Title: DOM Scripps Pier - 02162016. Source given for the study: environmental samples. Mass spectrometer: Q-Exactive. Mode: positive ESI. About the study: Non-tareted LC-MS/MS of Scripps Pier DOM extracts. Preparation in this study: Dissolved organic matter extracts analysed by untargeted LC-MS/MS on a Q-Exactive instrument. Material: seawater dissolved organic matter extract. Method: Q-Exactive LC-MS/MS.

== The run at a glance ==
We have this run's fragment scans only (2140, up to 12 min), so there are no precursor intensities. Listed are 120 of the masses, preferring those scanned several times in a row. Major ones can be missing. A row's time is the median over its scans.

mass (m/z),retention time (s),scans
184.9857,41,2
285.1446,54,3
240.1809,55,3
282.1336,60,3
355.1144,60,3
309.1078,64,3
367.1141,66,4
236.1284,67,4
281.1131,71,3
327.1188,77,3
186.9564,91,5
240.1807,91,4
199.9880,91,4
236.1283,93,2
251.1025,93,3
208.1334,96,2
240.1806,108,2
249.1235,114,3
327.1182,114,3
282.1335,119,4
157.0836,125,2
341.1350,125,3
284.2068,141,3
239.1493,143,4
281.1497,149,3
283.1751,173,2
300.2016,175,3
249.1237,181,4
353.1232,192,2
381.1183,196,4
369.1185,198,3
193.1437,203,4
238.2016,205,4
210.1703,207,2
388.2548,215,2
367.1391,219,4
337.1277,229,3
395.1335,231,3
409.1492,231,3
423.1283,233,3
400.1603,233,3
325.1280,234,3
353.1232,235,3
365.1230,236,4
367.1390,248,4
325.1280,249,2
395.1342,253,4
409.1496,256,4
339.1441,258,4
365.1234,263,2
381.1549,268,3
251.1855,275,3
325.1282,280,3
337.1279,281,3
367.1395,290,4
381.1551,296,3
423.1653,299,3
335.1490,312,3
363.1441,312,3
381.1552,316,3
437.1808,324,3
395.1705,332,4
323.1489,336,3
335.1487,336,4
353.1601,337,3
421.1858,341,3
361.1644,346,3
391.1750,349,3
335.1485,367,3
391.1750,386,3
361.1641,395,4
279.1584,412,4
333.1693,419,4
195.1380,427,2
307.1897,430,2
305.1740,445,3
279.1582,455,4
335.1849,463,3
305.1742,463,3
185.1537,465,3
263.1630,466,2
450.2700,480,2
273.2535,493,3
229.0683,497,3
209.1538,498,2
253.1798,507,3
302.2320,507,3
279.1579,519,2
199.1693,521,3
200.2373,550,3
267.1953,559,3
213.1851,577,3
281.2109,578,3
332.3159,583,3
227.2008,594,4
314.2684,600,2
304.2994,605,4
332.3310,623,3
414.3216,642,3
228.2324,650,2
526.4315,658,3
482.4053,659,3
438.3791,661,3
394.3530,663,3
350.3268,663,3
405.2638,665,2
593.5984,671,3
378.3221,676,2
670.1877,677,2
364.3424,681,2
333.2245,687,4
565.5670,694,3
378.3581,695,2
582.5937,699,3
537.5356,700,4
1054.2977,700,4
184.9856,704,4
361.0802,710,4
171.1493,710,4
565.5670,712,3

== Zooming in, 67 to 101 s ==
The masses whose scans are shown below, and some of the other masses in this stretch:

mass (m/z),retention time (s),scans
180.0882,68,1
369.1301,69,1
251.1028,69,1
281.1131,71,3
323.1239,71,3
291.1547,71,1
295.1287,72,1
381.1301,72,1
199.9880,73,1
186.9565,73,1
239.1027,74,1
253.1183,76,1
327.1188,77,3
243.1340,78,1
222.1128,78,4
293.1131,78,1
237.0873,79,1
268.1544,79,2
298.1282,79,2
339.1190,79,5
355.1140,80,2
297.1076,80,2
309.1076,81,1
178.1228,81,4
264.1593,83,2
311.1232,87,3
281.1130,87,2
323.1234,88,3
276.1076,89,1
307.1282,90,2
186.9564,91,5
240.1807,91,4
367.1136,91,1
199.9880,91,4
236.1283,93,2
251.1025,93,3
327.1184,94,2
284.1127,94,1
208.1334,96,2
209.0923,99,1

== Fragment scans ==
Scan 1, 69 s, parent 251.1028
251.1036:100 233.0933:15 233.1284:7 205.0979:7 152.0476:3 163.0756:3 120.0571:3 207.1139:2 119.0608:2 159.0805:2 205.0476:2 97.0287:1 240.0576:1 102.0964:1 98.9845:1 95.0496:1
The ion is C12H15N2O4+. Confidence 0.97.
Peak formulas, by exact mass: 95.0496 = C6H7O+ | 97.0287 = C5H5O2+ | 119.0608 = C7H7N2+ | 120.0571 = C8H8O+• | 152.0476 = C8H8O3+• | 159.0805 = C11H11O+ (loss of CH4N2O3) | 163.0756 = C10H11O2+ (loss of C2H4N2O2) | 205.0979 = C11H13N2O2+ (loss of CH2O2) | 207.1139 = C11H15N2O2+ (loss of CO2) | 233.0933 = C12H13N2O3+ (loss of H2O) | 251.1036 = C12H15N2O4+ precursor

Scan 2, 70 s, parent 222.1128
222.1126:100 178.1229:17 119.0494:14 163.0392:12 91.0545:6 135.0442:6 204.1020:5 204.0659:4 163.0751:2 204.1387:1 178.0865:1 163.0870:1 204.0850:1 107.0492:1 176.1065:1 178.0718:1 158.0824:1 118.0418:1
The ion is C12H16NO3+. Confidence 1.00.
Peak formulas, by exact mass: 91.0545 = C7H7+ | 107.0492 = C7H7O+ | 119.0494 = C8H7O+ | 135.0442 = C8H7O2+ (loss of C4H9NO) | 163.0392 = C9H7O3+ (loss of C3H9N) | 163.0751 = C10H11O2+ (loss of C2H5NO) | 176.1065 = C11H14NO+ (loss of CH2O2) | 178.0865 = C10H12NO2+ (loss of C2H4O) | 178.1229 = C11H16NO+ (loss of CO2) | 204.1020 = C12H14NO2+ (loss of H2O) | 222.1126 = C12H16NO3+ precursor

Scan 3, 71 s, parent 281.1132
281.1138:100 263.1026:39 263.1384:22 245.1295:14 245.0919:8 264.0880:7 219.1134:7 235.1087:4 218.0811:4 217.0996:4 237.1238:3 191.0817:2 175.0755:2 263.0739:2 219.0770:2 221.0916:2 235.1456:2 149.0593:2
The ion is C13H17N2O5+. Confidence 1.00.
Peak formulas, by exact mass: 149.0593 = C9H9O2+ | 175.0755 = C11H11O2+ | 191.0817 = C10H11N2O2+ (loss of C3H6O3) | 218.0811 = C12H12NO3+ (loss of CH5NO2) | 219.0770 = C11H11N2O3+ (loss of C2H6O2) | 219.1134 = C12H15N2O2+ (loss of CH2O3) | 221.0916 = C11H13N2O3+ (loss of C2H4O2) | 235.1087 = C12H15N2O3+ (loss of CH2O2) | 237.1238 = C12H17N2O3+ (loss of CO2) | 245.0919 = C13H13N2O3+ (loss of 2 H2O) | 263.1026 = C13H15N2O4+ (loss of H2O) | 264.0880 = C13H14NO5+ (loss of NH3) | 281.1138 = C13H17N2O5+ precursor

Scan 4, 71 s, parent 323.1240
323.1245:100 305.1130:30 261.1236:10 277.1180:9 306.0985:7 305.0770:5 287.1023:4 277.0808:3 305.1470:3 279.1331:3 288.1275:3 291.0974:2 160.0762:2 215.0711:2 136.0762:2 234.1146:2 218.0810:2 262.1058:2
The ion is C15H19N2O6+. Confidence 1.00.
Peak formulas, by exact mass: 136.0762 = C8H10NO+ | 160.0762 = C10H10NO+ | 215.0711 = C13H11O3+ | 218.0810 = C12H12NO3+ | 261.1236 = C14H17N2O3+ (loss of CH2O3) | 277.1180 = C14H17N2O4+ (loss of CH2O2) | 279.1331 = C14H19N2O4+ (loss of CO2) | 287.1023 = C15H15N2O4+ (loss of 2 H2O) | 291.0974 = C14H15N2O5+ (loss of CH4O) | 305.1130 = C15H17N2O5+ (loss of H2O) | 306.0985 = C15H16NO6+ (loss of NH3) | 323.1245 = C15H19N2O6+ precursor

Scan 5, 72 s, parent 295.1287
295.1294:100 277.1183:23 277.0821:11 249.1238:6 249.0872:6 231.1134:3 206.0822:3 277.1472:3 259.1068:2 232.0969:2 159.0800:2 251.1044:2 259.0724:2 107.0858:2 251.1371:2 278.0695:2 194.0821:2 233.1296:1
The ion is C14H19N2O5+. Confidence 1.00.
Peak formulas, by exact mass: 107.0858 = C8H11+ | 159.0800 = C11H11O+ | 194.0821 = C10H12NO3+ | 206.0822 = C11H12NO3+ (loss of C3H7NO2) | 231.1134 = C13H15N2O2+ (loss of CH2O2 + H2O) | 232.0969 = C13H14NO3+ (loss of CH5NO2) | 233.1296 = C13H17N2O2+ (loss of CH2O3) | 249.0872 = C12H13N2O4+ (loss of C2H6O) | 249.1238 = C13H17N2O3+ (loss of CH2O2) | 277.1183 = C14H17N2O4+ (loss of H2O) | 295.1294 = C14H19N2O5+ precursor

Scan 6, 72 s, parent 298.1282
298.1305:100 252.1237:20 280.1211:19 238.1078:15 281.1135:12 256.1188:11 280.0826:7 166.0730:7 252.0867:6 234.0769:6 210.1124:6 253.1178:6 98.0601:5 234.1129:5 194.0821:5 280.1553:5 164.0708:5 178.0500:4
The ion is C14H20NO6+. Confidence 0.92.
Peak formulas, by exact mass: 98.0601 = C5H8NO+ | 164.0708 = C9H10NO2+ | 178.0500 = C9H8NO3+ | 194.0821 = C10H12NO3+ | 210.1124 = C11H16NO3+ (loss of C3H4O3) | 234.0769 = C12H12NO4+ | 234.1129 = C13H16NO3+ (loss of CH2O2 + H2O) | 238.1078 = C12H16NO4+ (loss of C2H4O2) | 252.0867 = C12H14NO5+ (loss of C2H6O) | 252.1237 = C13H18NO4+ (loss of CH2O2) | 256.1188 = C12H18NO5+ (loss of C2H2O) | 298.1305 = C14H20NO6+ precursor

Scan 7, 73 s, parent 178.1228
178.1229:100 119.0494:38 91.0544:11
The ion is C11H16NO+. Confidence 1.00.
Peak formulas, by exact mass: 91.0544 = C7H7+ (loss of C4H9NO) | 119.0494 = C8H7O+ (loss of C3H9N) | 178.1229 = C11H16NO+ precursor

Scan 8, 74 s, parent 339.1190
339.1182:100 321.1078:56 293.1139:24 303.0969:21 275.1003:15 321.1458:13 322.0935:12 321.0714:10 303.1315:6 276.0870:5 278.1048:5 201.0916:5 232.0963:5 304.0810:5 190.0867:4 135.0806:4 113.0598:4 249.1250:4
Likely formula C15H18N2O7 ([M+H]+, ion C15H19N2O7+). Confidence 0.76. Likely class: Carboxylic acids and derivatives.
Peak formulas, by exact mass: 113.0598 = C6H9O2+ | 135.0806 = C9H11O+ | 190.0867 = C11H12NO2+ | 201.0916 = C13H13O2+ | 232.0963 = C13H14NO3+ | 249.1250 = C13H17N2O3+ (loss of C2H2O4) | 275.1003 = C11H17NO7+• | 276.0870 = C14H14NO5+ (loss of CH5NO2) | 293.1139 = C14H17N2O5+ (loss of CH2O2) | 303.0969 = C15H15N2O5+ (loss of 2 H2O) | 304.0810 = C15H14NO6+ (loss of H2O + NH3) | 321.1078 = C15H17N2O6+ (loss of H2O) | 322.0935 = C15H16NO7+ (loss of NH3) | 339.1182 = C15H19N2O7+ precursor

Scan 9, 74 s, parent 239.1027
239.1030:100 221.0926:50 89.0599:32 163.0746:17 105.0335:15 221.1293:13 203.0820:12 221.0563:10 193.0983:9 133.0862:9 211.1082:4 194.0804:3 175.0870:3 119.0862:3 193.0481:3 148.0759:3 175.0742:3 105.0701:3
Likely formula C11H14N2O4 ([M+H]+, ion C11H15N2O4+). Confidence 0.87.
Possible structures for C11H14N2O4 [M+H]+ (probability): O=C(O)CCCc1cnc(CCC(=O)O)cn1 (in silico): 0.15 | 3-[5-(2-carboxyethyl)-6-methylpyrazin-2-yl]propanoic acid, Cc1nc(CCC(=O)O)cnc1CCC(=O)O: 0.04 | not listed: 0.81
Peak formulas, by exact mass: 89.0599 = C4H9O2+ | 105.0335 = C7H5O+ | 105.0701 = C8H9+ | 119.0862 = C9H11+ | 148.0759 = C9H10NO+ (loss of C2H5NO3) | 175.0870 = C10H11N2O+ (loss of CH2O2 + H2O) | 193.0983 = C10H13N2O2+ (loss of CH2O2) | 203.0820 = C11H11N2O2+ (loss of 2 H2O) | 211.1082 = C10H15N2O3+ (loss of CO) | 221.0926 = C11H13N2O3+ (loss of H2O) | 239.1030 = C11H15N2O4+ precursor

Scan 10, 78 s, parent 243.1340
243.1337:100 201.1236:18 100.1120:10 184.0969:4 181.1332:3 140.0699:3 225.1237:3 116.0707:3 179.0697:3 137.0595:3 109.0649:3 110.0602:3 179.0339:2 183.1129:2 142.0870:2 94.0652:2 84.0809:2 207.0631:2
Likely formula C11H18N2O4 ([M+H]+, ion C11H19N2O4+). Confidence 0.82. Likely class: Carboxylic acids and derivatives.
Peak formulas, by exact mass: 84.0809 = C5H10N+ | 94.0652 = C6H8N+ | 100.1120 = C6H14N+ | 109.0649 = C7H9O+ | 110.0602 = C6H8NO+ | 116.0707 = C5H10NO2+ | 137.0595 = C8H9O2+ | 140.0699 = C7H10NO2+ | 142.0870 = C7H12NO2+ | 179.0697 = C10H11O3+ | 181.1332 = C10H17N2O+ (loss of CH2O3) | 183.1129 = C9H15N2O2+ (loss of C2H4O2) | 184.0969 = C9H14NO3+ (loss of C2H5NO) | 201.1236 = C9H17N2O3+ (loss of C2H2O) | 225.1237 = C11H17N2O3+ (loss of H2O) | 243.1337 = C11H19N2O4+ precursor

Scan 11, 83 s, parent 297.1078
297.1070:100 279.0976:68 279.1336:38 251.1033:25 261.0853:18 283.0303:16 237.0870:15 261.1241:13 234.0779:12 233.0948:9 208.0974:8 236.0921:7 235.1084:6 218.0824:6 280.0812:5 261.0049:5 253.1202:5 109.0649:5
The ion is C13H17N2O6+. Confidence 1.00.
Peak formulas, by exact mass: 109.0649 = C7H9O+ | 208.0974 = C11H14NO3+ (loss of C2H3NO3) | 218.0824 = C12H12NO3+ (loss of CH5NO3) | 235.1084 = C12H15N2O3+ (loss of CH2O3) | 236.0921 = C12H14NO4+ (loss of CH3NO2) | 237.0870 = C11H13N2O4+ (loss of C2H4O2) | 251.1033 = C12H15N2O4+ (loss of CH2O2) | 279.0976 = C13H15N2O5+ (loss of H2O) | 280.0812 = C13H14NO6+ (loss of NH3) | 297.1070 = C13H17N2O6+ precursor

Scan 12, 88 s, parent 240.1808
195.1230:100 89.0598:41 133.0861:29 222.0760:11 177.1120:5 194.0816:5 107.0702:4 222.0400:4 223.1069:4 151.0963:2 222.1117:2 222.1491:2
Likely formula C10H22O5 ([M+NH4]+, ion C10H26NO5+). A better scan would help confirm this. Confidence 0.85.
Peak formulas, by exact mass: 89.0598 = C4H9O2+ | 107.0702 = C4H11O3+ | 177.1120 = C8H17O4+ | 195.1230 = C8H19O5+ (loss of C2H7N)

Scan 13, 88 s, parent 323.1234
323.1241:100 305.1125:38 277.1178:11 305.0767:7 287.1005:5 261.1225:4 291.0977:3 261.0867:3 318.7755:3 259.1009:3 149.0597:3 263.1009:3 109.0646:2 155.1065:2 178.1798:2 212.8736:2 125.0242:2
Ion formula probably C15H19N2O6+. Confidence 0.57.
Peak formulas, by exact mass: 109.0646 = C7H9O+ | 125.0242 = C6H5O3+ | 149.0597 = C9H9O2+ | 155.1065 = C9H15O2+ | 261.0867 = C13H13N2O4+ (loss of C2H6O2) | 261.1225 = C14H17N2O3+ (loss of CH2O3) | 277.1178 = C14H17N2O4+ (loss of CH2O2) | 291.0977 = C14H15N2O5+ (loss of CH4O) | 305.1125 = C15H17N2O5+ (loss of H2O) | 323.1241 = C15H19N2O6+ precursor

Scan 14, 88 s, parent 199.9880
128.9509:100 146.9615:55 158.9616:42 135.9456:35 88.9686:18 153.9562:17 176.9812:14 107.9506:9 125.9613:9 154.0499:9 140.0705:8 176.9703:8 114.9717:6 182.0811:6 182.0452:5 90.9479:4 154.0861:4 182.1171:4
Likely inorganic or metal-containing ion. Confidence 0.80.

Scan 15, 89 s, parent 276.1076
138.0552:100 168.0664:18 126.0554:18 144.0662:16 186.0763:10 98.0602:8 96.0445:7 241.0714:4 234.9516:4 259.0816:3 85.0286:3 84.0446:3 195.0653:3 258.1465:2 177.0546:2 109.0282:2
The ion is C11H18NO7+. Confidence 1.00. Likely class: Organooxygen compounds.
Peak formulas, by exact mass: 96.0445 = C5H6NO+ | 98.0602 = C5H8NO+ | 126.0554 = C6H8NO2+ | 138.0552 = C7H8NO2+ | 144.0662 = C6H10NO3+ | 168.0664 = C8H10NO3+ | 186.0763 = C8H12NO4+ (loss of C3H6O3)

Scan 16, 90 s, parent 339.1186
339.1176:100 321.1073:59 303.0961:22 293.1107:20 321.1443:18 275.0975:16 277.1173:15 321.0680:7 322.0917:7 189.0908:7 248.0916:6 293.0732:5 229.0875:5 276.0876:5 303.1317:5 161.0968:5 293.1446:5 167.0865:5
Likely formula C15H18N2O7 ([M+H]+, ion C15H19N2O7+).

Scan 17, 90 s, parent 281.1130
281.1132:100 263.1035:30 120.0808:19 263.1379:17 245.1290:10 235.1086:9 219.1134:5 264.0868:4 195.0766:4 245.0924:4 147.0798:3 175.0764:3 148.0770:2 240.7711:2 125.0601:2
Likely formula C13H16N2O5 ([M+H]+, ion C13H17N2O5+). Confidence 0.84.
Peak formulas, by exact mass: 120.0808 = C8H10N+ | 125.0601 = C7H9O2+ | 147.0798 = C10H11O+ | 175.0764 = C11H11O2+ | 195.0766 = C9H11N2O3+ (loss of C4H6O2) | 219.1134 = C12H15N2O2+ (loss of CH2O3) | 235.1086 = C12H15N2O3+ (loss of CH2O2) | 245.0924 = C13H13N2O3+ (loss of 2 H2O) | 263.1035 = C13H15N2O4+ (loss of H2O) | 264.0868 = C13H14NO5+ (loss of NH3) | 281.1132 = C13H17N2O5+ precursor

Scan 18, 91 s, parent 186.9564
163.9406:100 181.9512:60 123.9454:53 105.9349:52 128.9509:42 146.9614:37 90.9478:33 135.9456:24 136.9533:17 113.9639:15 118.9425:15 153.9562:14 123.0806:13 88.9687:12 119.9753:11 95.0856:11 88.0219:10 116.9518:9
Likely inorganic or metal-containing ion. Confidence 0.80.

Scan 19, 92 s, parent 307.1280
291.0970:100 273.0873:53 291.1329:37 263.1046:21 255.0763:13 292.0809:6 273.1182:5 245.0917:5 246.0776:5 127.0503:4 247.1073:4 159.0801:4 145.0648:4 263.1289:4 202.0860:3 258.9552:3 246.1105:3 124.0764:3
Ion formula probably C15H19N2O5+. A better scan would help confirm this. Confidence 0.89.
Peak formulas, by exact mass: 127.0503 = C5H7N2O2+ | 145.0648 = C10H9O+ | 159.0801 = C11H11O+ | 245.0917 = C13H13N2O3+ (loss of C2H6O2) | 246.0776 = C13H12NO4+ (loss of C2H7NO) | 247.1073 = C13H15N2O3+ (loss of C2H4O2) | 255.0763 = C14H11N2O3+ | 273.0873 = C14H13N2O4+ | 291.0970 = C14H15N2O5+ (loss of CH4)

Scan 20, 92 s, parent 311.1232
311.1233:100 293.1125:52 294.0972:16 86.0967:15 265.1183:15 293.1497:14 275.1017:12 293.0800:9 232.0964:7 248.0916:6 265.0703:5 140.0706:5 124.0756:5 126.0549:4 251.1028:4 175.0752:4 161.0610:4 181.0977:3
Likely formula C14H18N2O6 ([M+H]+, ion C14H19N2O6+). Confidence 0.84.
Peak formulas, by exact mass: 86.0967 = C5H12N+ | 124.0756 = C7H10NO+ | 126.0549 = C6H8NO2+ | 140.0706 = C7H10NO2+ | 175.0752 = C11H11O2+ | 181.0977 = C9H13N2O2+ | 232.0964 = C13H14NO3+ (loss of CH5NO3) | 248.0916 = C13H14NO4+ (loss of CH5NO2) | 251.1028 = C12H15N2O4+ (loss of C2H4O2) | 265.0703 = C13H13O6+ (loss of CH6N2) | 265.1183 = C13H17N2O4+ (loss of CH2O2) | 293.1125 = C14H17N2O5+ (loss of H2O) | 294.0972 = C14H16NO6+ (loss of NH3) | 311.1233 = C14H19N2O6+ precursor

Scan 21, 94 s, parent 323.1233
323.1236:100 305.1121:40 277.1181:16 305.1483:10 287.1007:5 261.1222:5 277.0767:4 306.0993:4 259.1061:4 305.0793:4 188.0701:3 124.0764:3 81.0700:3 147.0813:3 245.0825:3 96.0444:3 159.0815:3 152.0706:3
Likely formula C15H18N2O6 ([M+H]+, ion C15H19N2O6+).

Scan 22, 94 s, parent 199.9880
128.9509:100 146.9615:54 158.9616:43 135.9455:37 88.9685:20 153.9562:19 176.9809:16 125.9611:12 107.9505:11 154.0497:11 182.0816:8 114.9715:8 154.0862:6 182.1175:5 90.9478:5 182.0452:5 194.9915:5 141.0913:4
Likely inorganic or metal-containing ion. Confidence 0.80.

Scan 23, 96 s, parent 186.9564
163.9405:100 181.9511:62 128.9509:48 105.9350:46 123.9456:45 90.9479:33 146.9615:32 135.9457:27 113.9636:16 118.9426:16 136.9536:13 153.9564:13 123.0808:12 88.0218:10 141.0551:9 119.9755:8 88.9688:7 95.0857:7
Likely inorganic or metal-containing ion. Confidence 0.80.

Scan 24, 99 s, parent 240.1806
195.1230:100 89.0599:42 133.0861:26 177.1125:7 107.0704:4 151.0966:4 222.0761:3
Likely 3,6,9,12-Tetraoxatetradecan-1-ol, CCOCCOCCOCCOCCO (C10H22O5, [M+NH4]+). Confidence 0.73.
Possible structures for C10H22O5 [M+NH4]+ (probability): 3,6,9,12-Tetraoxatetradecan-1-ol, CCOCCOCCOCCOCCO: 0.73 | not listed: 0.27
Peak formulas, by exact mass: 89.0599 = C4H9O2+ | 107.0704 = C4H11O3+ from *OCCOCCO | 177.1125 = C8H17O4+ | 195.1230 = C8H19O5+ (loss of C2H7N)

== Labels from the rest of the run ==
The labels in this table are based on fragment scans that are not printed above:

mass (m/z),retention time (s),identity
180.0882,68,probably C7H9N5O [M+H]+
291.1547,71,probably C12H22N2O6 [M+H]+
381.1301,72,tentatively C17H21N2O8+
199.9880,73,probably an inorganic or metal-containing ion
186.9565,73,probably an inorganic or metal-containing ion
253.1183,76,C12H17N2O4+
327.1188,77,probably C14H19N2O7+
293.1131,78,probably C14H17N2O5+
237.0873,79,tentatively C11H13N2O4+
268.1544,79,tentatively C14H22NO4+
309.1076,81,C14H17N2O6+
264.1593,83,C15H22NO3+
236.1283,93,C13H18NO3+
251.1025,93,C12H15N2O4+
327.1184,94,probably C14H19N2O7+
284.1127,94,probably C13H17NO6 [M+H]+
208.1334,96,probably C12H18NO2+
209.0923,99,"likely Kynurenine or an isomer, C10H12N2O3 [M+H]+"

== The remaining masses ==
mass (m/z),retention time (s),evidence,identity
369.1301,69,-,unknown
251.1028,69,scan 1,C12H15N2O4+
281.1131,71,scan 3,C13H17N2O5+
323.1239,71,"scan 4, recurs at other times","C15H19N2O6+ (perhaps background, or a peak's tail)"
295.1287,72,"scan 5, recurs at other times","C14H19N2O5+ (perhaps background, or a peak's tail)"
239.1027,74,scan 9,probably C11H14N2O4 [M+H]+
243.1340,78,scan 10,probably C11H18N2O4 [M+H]+
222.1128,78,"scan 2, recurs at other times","C12H16NO3+ (perhaps background, or a peak's tail)"
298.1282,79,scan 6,C14H20NO6+
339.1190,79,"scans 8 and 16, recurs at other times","probably C15H18N2O7 [M+H]+ (perhaps background, or a peak's tail)"
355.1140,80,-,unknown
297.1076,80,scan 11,C13H17N2O6+
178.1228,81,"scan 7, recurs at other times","C11H16NO+ (perhaps background, or a peak's tail)"
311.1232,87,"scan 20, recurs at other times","probably C14H18N2O6 [M+H]+ (perhaps background, or a peak's tail)"
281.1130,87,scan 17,probably C13H16N2O5 [M+H]+
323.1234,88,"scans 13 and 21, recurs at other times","probably C15H18N2O6 [M+H]+ (perhaps background, or a peak's tail)"
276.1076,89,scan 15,C11H18NO7+
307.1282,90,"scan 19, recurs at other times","tentatively C15H19N2O5+ (perhaps background, or a peak's tail)"
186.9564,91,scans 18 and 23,probably an inorganic or metal-containing ion
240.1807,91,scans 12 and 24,"likely 3,6,9,12-Tetraoxatetradecan-1-ol, C10H22O5 [M+NH4]+, usually a lab contaminant"
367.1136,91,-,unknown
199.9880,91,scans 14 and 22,probably an inorganic or metal-containing ion